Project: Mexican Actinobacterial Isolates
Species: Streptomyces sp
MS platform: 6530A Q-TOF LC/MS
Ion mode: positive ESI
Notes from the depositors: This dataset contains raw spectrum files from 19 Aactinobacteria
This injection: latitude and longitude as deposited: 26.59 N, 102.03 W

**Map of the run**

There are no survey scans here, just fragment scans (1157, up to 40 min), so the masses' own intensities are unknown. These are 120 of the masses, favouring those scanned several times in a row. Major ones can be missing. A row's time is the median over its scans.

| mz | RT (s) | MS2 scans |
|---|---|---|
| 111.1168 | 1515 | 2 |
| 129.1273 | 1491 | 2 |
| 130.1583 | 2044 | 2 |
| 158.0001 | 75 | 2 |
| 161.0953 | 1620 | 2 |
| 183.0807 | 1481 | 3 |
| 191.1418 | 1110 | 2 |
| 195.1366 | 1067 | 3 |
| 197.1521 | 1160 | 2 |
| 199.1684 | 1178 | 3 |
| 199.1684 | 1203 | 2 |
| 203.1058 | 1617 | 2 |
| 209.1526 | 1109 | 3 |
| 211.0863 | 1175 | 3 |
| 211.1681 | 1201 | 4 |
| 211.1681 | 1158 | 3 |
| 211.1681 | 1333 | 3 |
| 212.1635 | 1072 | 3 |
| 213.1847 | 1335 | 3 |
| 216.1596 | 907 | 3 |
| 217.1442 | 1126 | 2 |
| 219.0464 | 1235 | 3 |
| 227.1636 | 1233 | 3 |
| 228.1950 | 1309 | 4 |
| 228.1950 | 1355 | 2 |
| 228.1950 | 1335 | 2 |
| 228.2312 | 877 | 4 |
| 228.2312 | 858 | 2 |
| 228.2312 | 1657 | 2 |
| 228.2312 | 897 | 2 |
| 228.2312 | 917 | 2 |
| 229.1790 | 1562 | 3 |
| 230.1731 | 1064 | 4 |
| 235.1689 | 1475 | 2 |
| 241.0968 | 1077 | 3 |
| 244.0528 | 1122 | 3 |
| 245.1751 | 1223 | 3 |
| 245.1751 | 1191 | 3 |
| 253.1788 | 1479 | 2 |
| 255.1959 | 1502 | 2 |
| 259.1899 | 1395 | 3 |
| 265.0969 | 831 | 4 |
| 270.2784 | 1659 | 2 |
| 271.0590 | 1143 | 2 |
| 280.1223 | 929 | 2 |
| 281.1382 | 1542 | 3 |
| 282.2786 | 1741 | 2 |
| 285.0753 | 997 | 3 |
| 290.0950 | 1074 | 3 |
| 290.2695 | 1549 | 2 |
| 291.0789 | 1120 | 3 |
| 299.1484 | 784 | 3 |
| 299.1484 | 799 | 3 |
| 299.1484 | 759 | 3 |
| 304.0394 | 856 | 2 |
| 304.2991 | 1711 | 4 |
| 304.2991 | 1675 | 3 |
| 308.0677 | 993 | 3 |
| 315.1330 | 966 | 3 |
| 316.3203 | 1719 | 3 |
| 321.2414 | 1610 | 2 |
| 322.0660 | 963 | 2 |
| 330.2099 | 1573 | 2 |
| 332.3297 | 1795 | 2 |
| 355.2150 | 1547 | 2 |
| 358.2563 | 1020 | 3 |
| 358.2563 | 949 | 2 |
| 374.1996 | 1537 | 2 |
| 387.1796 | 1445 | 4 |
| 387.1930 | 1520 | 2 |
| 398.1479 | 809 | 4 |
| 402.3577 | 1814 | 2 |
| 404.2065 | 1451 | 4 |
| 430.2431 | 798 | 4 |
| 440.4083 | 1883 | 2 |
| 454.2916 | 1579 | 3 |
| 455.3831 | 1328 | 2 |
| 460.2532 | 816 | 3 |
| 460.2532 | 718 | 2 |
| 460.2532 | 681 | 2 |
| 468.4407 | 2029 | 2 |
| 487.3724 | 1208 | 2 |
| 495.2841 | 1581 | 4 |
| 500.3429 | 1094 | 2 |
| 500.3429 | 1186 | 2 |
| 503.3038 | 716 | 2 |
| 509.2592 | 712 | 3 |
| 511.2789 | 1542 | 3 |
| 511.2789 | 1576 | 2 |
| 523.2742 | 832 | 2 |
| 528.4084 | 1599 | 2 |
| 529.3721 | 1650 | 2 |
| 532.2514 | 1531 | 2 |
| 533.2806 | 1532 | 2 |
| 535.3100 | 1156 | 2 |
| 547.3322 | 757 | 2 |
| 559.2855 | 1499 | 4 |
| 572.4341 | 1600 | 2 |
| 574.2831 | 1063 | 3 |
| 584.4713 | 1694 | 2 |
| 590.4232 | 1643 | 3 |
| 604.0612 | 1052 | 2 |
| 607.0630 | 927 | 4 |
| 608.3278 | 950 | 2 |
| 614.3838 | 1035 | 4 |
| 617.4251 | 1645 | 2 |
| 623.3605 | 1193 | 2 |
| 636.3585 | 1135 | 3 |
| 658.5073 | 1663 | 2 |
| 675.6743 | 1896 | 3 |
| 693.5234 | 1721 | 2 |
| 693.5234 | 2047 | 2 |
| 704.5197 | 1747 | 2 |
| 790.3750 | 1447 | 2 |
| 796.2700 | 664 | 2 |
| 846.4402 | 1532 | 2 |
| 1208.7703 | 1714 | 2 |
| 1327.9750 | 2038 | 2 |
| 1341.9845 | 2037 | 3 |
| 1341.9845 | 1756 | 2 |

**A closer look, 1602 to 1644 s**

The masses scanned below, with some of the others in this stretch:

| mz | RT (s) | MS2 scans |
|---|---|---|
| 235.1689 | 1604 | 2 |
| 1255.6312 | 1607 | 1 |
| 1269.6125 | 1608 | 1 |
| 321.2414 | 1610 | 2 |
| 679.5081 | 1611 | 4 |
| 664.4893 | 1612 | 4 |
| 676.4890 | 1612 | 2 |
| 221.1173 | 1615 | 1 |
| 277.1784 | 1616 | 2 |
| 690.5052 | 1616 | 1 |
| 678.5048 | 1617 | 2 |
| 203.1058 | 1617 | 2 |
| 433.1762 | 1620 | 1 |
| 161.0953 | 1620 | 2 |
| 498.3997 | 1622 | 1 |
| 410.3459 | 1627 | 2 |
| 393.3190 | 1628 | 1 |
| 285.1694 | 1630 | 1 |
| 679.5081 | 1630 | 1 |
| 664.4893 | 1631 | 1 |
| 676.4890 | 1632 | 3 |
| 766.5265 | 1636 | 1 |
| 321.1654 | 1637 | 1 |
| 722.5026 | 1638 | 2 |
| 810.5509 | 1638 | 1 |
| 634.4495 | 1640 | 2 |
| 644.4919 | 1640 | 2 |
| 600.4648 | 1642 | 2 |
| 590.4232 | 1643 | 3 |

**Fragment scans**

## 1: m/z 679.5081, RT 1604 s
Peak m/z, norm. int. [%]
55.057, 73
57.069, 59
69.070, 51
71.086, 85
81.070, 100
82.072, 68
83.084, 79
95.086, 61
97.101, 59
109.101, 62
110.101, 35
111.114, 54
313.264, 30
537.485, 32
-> Tentatively the lipid PE 31:0 (C36H72NO8P, [M+H]+). The selected precursor is its M+1 isotope peak.

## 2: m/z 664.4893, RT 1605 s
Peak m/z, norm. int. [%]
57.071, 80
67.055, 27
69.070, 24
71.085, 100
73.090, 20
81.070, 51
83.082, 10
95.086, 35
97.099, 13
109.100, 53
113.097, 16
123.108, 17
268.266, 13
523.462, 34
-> Fragments: 109.100 C8H13+, 95.086 C7H11+, 81.070 C6H9+, 71.085 C5H11+, 67.055 C5H7+, 57.071 C4H9+. [M+H]+ of PE 30:0, C35H70NO8P.

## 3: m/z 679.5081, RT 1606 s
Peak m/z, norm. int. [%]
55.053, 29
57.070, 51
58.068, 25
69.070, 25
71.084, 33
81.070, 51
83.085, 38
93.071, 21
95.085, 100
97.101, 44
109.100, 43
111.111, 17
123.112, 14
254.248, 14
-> Likely the lipid PE 31:0 (C36H72NO8P, [M+H]+). The selected precursor is its M+1 isotope peak.

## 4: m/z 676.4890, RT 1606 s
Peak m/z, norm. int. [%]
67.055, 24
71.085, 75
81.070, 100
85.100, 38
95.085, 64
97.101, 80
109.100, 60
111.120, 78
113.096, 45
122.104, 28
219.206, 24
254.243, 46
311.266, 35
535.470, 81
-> Fragment formulas: 535.470 C34H63O4+, 97.101 C7H13+, 81.070 C6H9+, 71.085 C5H11+. PE 31:1, C36H70NO8P, [M+H]+; phosphatidylethanolamine by its class-specific fragments.

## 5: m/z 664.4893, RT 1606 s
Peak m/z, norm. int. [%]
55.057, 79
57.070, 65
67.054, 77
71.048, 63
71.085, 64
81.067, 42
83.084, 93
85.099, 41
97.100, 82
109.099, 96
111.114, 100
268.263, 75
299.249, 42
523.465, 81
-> Peaks explained: 109.099 C8H13+, 97.100 C7H13+, 83.084 C6H11+. PE 30:0, C35H70NO8P, [M+H]+; phosphatidylethanolamine by its class-specific fragments. Sum composition; the individual chains are not resolved.

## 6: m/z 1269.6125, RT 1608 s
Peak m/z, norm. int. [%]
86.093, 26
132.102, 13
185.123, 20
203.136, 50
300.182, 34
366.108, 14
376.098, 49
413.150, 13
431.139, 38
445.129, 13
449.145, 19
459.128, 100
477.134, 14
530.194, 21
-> Ion C62H85N12O17+, likely [M+H]+ of C62H84N12O17; structure open. Likely class: Peptidomimetics.

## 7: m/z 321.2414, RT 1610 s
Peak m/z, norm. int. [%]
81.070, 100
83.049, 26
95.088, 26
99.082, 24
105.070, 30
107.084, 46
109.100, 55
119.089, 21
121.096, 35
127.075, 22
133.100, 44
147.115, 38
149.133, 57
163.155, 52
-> Fragments: 149.133 C11H17+, 81.070 C6H9+. Composition C20H33O3+; not identified further.

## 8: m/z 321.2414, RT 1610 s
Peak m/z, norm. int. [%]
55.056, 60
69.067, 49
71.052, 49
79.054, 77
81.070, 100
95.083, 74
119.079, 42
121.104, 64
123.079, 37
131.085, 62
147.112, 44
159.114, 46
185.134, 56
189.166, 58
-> Assigned ions: 131.085 C10H11+, 123.079 C8H11O+, 81.070 C6H9+, 79.054 C6H7+, 55.056 C4H7+. Composition C20H33O3+; not identified further. Some main peaks are unassigned, so the spectrum may be mixed.

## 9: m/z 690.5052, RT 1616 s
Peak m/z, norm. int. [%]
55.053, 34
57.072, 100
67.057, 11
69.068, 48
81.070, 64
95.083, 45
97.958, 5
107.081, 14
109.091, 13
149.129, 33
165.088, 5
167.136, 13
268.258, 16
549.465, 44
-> Fragment formulas: 549.465 C31H66O5P+, 81.070 C6H9+, 55.053 C4H7+. Ion formula probably C37H73NO8P+. Some main peaks are unassigned, so the spectrum may be mixed.

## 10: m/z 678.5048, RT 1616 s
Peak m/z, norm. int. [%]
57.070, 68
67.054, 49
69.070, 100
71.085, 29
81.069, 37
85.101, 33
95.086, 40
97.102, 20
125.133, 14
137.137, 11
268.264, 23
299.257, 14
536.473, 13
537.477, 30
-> Peaks explained: 69.070 C5H9+, 57.070 C4H9+. Composition C36H73NO8P+; not identified further. Likely class: Glycerophospholipids.

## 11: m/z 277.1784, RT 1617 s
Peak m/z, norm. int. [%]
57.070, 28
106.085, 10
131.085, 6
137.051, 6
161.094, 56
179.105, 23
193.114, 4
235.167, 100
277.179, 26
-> Peaks explained: 235.167 C15H23O2+, 179.105 C11H15O2+, 161.094 C11H13O+, 131.085 C10H11+, 57.070 C4H9+. Ion C17H25O3+, likely [M+H]+ of C17H24O3; structure open.
Ranked candidates for C17H24O3 [M+H]+:
(2,6-ditert-butyl-4-formylphenyl) acetate, CC(=O)Oc1c(C(C)(C)C)cc(C=O)cc1C(C)(C)C (0.06)
(2,4-ditert-butyl-6-formylphenyl) acetate, CC(=O)Oc1c(C=O)cc(C(C)(C)C)cc1C(C)(C)C (0.04)
(3,6-ditert-butyl-2-formylphenyl) acetate, CC(=O)Oc1c(C(C)(C)C)ccc(C(C)(C)C)c1C=O (0.04)
not listed (0.86)

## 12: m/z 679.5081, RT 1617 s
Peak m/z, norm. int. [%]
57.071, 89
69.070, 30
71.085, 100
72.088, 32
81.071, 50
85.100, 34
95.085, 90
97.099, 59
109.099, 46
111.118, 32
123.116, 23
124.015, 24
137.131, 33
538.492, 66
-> Likely the lipid PE 31:0 (C36H72NO8P, [M+H]+). The selected precursor is its M+1 isotope peak.

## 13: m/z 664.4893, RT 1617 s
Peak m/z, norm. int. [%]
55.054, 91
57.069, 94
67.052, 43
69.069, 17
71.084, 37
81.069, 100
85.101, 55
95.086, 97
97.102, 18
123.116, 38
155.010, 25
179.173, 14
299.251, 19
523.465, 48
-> Peaks explained: 123.116 C9H15+, 95.086 C7H11+, 85.101 C6H13+, 81.069 C6H9+, 57.069 C4H9+, 55.054 C4H7+. Level 3: PE 30:0 | C35H70NO8P | [M+H]+.

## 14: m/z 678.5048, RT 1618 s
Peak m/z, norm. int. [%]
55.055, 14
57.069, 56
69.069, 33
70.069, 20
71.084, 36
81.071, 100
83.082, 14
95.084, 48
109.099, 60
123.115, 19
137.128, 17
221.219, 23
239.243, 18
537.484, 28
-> Fragments: 95.084 C7H11+, 81.071 C6H9+, 57.069 C4H9+. Composition C36H73NO8P+; not identified further. Likely class: Glycerophospholipids.

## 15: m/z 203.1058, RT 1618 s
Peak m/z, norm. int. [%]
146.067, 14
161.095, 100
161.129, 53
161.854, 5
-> Composition C13H15O2+; not identified further. This scan alone may not settle the call.

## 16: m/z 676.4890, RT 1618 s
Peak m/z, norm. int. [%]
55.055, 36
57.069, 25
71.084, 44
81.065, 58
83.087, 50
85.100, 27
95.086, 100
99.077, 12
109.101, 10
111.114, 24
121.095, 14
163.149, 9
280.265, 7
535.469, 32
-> Level 3: PE 31:1 | C36H70NO8P | [M+H]+.

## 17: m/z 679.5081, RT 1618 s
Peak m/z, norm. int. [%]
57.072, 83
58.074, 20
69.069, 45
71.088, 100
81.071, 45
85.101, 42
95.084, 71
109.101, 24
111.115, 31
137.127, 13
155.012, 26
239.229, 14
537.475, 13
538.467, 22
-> Composition C36H73NO8P+; not identified further. The selected precursor is its M+1 isotope peak.

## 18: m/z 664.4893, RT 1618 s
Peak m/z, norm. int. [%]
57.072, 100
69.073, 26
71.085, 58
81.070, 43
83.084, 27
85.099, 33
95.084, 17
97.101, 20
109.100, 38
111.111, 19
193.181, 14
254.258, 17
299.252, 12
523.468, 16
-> Assigned ions: 71.085 C5H11+, 57.072 C4H9+. [M+H]+ of PE 30:0, C35H70NO8P.

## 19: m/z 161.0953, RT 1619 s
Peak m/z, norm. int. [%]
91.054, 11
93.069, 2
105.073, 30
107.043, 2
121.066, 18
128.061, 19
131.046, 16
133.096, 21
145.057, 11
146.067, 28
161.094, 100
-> Composition C11H13O+; not identified further. This scan alone may not settle the call.

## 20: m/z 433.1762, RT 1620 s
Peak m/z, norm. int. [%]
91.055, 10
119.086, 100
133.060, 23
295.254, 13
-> Candidate ion formulas, none certain: C25H25N2O5+, score 0.11.

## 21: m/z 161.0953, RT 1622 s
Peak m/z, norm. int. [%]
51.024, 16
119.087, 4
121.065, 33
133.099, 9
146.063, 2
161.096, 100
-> Fragment formulas: 121.065 C8H9O+, 51.024 C4H3+. Ion C11H13O+, likely [M+H]+ of C11H12O; structure open.

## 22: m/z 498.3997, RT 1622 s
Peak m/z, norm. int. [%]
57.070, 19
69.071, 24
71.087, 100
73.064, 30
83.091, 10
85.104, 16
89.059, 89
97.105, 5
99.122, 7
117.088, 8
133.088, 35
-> Peaks explained: 89.059 C4H9O2+, 73.064 C4H9O+, 71.087 C5H11+, 69.071 C5H9+. Composition C25H56NO8+; not identified further. Likely class: Organooxygen compounds.

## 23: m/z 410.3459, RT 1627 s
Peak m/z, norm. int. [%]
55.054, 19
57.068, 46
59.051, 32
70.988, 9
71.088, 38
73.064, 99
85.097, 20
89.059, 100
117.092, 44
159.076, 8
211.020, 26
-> By mass alone: 89.059 C4H9O2+, 55.054 C4H7+.

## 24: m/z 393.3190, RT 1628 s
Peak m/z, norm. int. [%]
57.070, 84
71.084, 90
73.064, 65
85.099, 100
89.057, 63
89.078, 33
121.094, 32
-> Ion formula probably C21H45O6+. Another ion of the same compound would help confirm this.

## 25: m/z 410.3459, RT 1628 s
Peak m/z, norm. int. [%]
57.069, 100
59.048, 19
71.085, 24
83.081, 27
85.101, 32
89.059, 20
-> Assigned product ions: 85.101 C6H13+, 71.085 C5H11+, 59.048 C3H7O+, 57.069 C4H9+. Tentatively 2-[2-[2-[2-(2-undecoxyethoxy)ethoxy]ethoxy]ethoxy]ethanol, CCCCCCCCCCCOCCOCCOCCOCCOCCO or a related isomer (C21H44O6, [M+NH4]+). Likely class: Organooxygen compounds.

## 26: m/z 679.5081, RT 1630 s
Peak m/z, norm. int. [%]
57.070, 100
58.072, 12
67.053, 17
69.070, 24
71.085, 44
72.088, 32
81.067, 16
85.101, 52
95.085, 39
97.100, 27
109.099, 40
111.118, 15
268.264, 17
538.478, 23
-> Composition C36H73NO8P+; not identified further. Likely class: Glycerophospholipids. The selected precursor is its M+1 isotope peak.

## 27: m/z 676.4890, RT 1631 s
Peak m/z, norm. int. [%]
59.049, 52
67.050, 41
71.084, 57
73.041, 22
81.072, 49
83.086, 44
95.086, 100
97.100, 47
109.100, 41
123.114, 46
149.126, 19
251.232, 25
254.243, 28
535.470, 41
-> Assigned product ions: 97.100 C7H13+, 95.086 C7H11+, 71.084 C5H11+, 59.049 C3H7O+. Fragments are those of a phosphatidylethanolamine. Mass fits PE 31:1, C36H70NO8P, as [M+H]+.

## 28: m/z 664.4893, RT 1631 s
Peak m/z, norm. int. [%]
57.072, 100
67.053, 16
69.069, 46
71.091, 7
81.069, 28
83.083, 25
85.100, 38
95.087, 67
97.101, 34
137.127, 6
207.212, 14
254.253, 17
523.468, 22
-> Composition C35H71NO8P+; not identified further. Likely class: Glycerophospholipids.

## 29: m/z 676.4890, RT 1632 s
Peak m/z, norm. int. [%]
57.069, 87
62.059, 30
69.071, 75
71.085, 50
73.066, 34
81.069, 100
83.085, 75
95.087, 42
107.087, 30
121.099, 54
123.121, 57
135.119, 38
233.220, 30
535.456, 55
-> Assigned ions: 83.085 C6H11+, 81.069 C6H9+, 69.071 C5H9+, 57.069 C4H9+. Ion formula probably C36H71NO8P+. Likely class: Glycerophospholipids.

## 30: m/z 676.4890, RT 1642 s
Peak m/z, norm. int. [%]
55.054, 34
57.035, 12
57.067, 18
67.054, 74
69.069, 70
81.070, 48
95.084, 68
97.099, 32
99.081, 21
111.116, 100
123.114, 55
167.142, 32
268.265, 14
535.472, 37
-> Assigned product ions: 535.472 C34H63O4+, 111.116 C8H15+, 95.084 C7H11+, 81.070 C6H9+, 69.069 C5H9+, 67.054 C5H7+. phosphatidylethanolamine; PE 31:1; C36H70NO8P; [M+H]+.

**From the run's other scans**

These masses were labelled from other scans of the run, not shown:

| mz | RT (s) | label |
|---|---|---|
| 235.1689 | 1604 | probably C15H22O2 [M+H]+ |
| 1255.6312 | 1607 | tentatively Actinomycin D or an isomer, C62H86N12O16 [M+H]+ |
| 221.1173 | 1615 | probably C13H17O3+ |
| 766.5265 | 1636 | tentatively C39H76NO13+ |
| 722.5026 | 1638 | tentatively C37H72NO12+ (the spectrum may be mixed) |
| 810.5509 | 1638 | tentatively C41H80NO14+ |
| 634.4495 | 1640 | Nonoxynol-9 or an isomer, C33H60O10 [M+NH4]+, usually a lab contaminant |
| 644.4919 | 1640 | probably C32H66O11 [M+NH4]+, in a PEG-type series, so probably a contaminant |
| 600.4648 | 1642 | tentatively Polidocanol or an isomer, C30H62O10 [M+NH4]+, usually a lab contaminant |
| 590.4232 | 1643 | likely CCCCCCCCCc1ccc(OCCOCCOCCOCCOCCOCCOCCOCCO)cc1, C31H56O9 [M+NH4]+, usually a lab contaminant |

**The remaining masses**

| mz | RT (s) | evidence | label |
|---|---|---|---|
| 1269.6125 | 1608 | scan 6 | probably C62H84N12O17 [M+H]+ |
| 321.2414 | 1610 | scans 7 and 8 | C20H33O3+ |
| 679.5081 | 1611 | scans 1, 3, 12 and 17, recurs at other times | perhaps an isotope peak of C36H73NO8P+ (perhaps background, or a peak's tail) |
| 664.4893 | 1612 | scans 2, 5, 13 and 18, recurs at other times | PE 30:0, C35H70NO8P [M+H]+ (perhaps background, or a peak's tail) |
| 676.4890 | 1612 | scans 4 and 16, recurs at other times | PE 31:1, C36H70NO8P [M+H]+ (perhaps background, or a peak's tail) |
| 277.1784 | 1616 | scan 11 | probably C17H24O3 [M+H]+ |
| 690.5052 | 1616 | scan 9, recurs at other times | tentatively C37H73NO8P+ (the spectrum may be mixed) (perhaps background, or a peak's tail) |
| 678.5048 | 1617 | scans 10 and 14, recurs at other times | C36H73NO8P+ (perhaps background, or a peak's tail) |
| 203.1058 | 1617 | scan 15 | probably C13H15O2+ |
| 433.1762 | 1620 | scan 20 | unknown |
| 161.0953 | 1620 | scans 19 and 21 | probably C11H12O [M+H]+ |
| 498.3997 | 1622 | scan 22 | C25H56NO8+ |
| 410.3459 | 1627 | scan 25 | tentatively 2-[2-[2-[2-(2-undecoxyethoxy)ethoxy]ethoxy]ethoxy]ethanol or an isomer, C21H44O6 [M+NH4]+, usually a lab contaminant |
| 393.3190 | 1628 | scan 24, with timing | probably [M+H]+ of the molecule that gives 410.3459 (C21H44O6), usually a lab contaminant |
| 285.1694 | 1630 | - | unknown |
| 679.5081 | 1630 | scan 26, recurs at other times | perhaps an isotope peak of C36H73NO8P+ (perhaps background, or a peak's tail) |
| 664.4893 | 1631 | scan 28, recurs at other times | C35H71NO8P+ (perhaps background, or a peak's tail) |
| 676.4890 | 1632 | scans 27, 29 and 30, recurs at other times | PE 31:1, C36H70NO8P [M+H]+ (perhaps background, or a peak's tail) |
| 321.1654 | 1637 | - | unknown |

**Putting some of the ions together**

- At 1627 s, 2 masses probably come from one molecule, tentatively 2-[2-[2-[2-(2-undecoxyethoxy)ethoxy]ethoxy]ethoxy]ethanol or an isomer (C21H44O6), usually a lab contaminant: 410.3459 [M+NH4]+ and 393.3190 [M+H]+.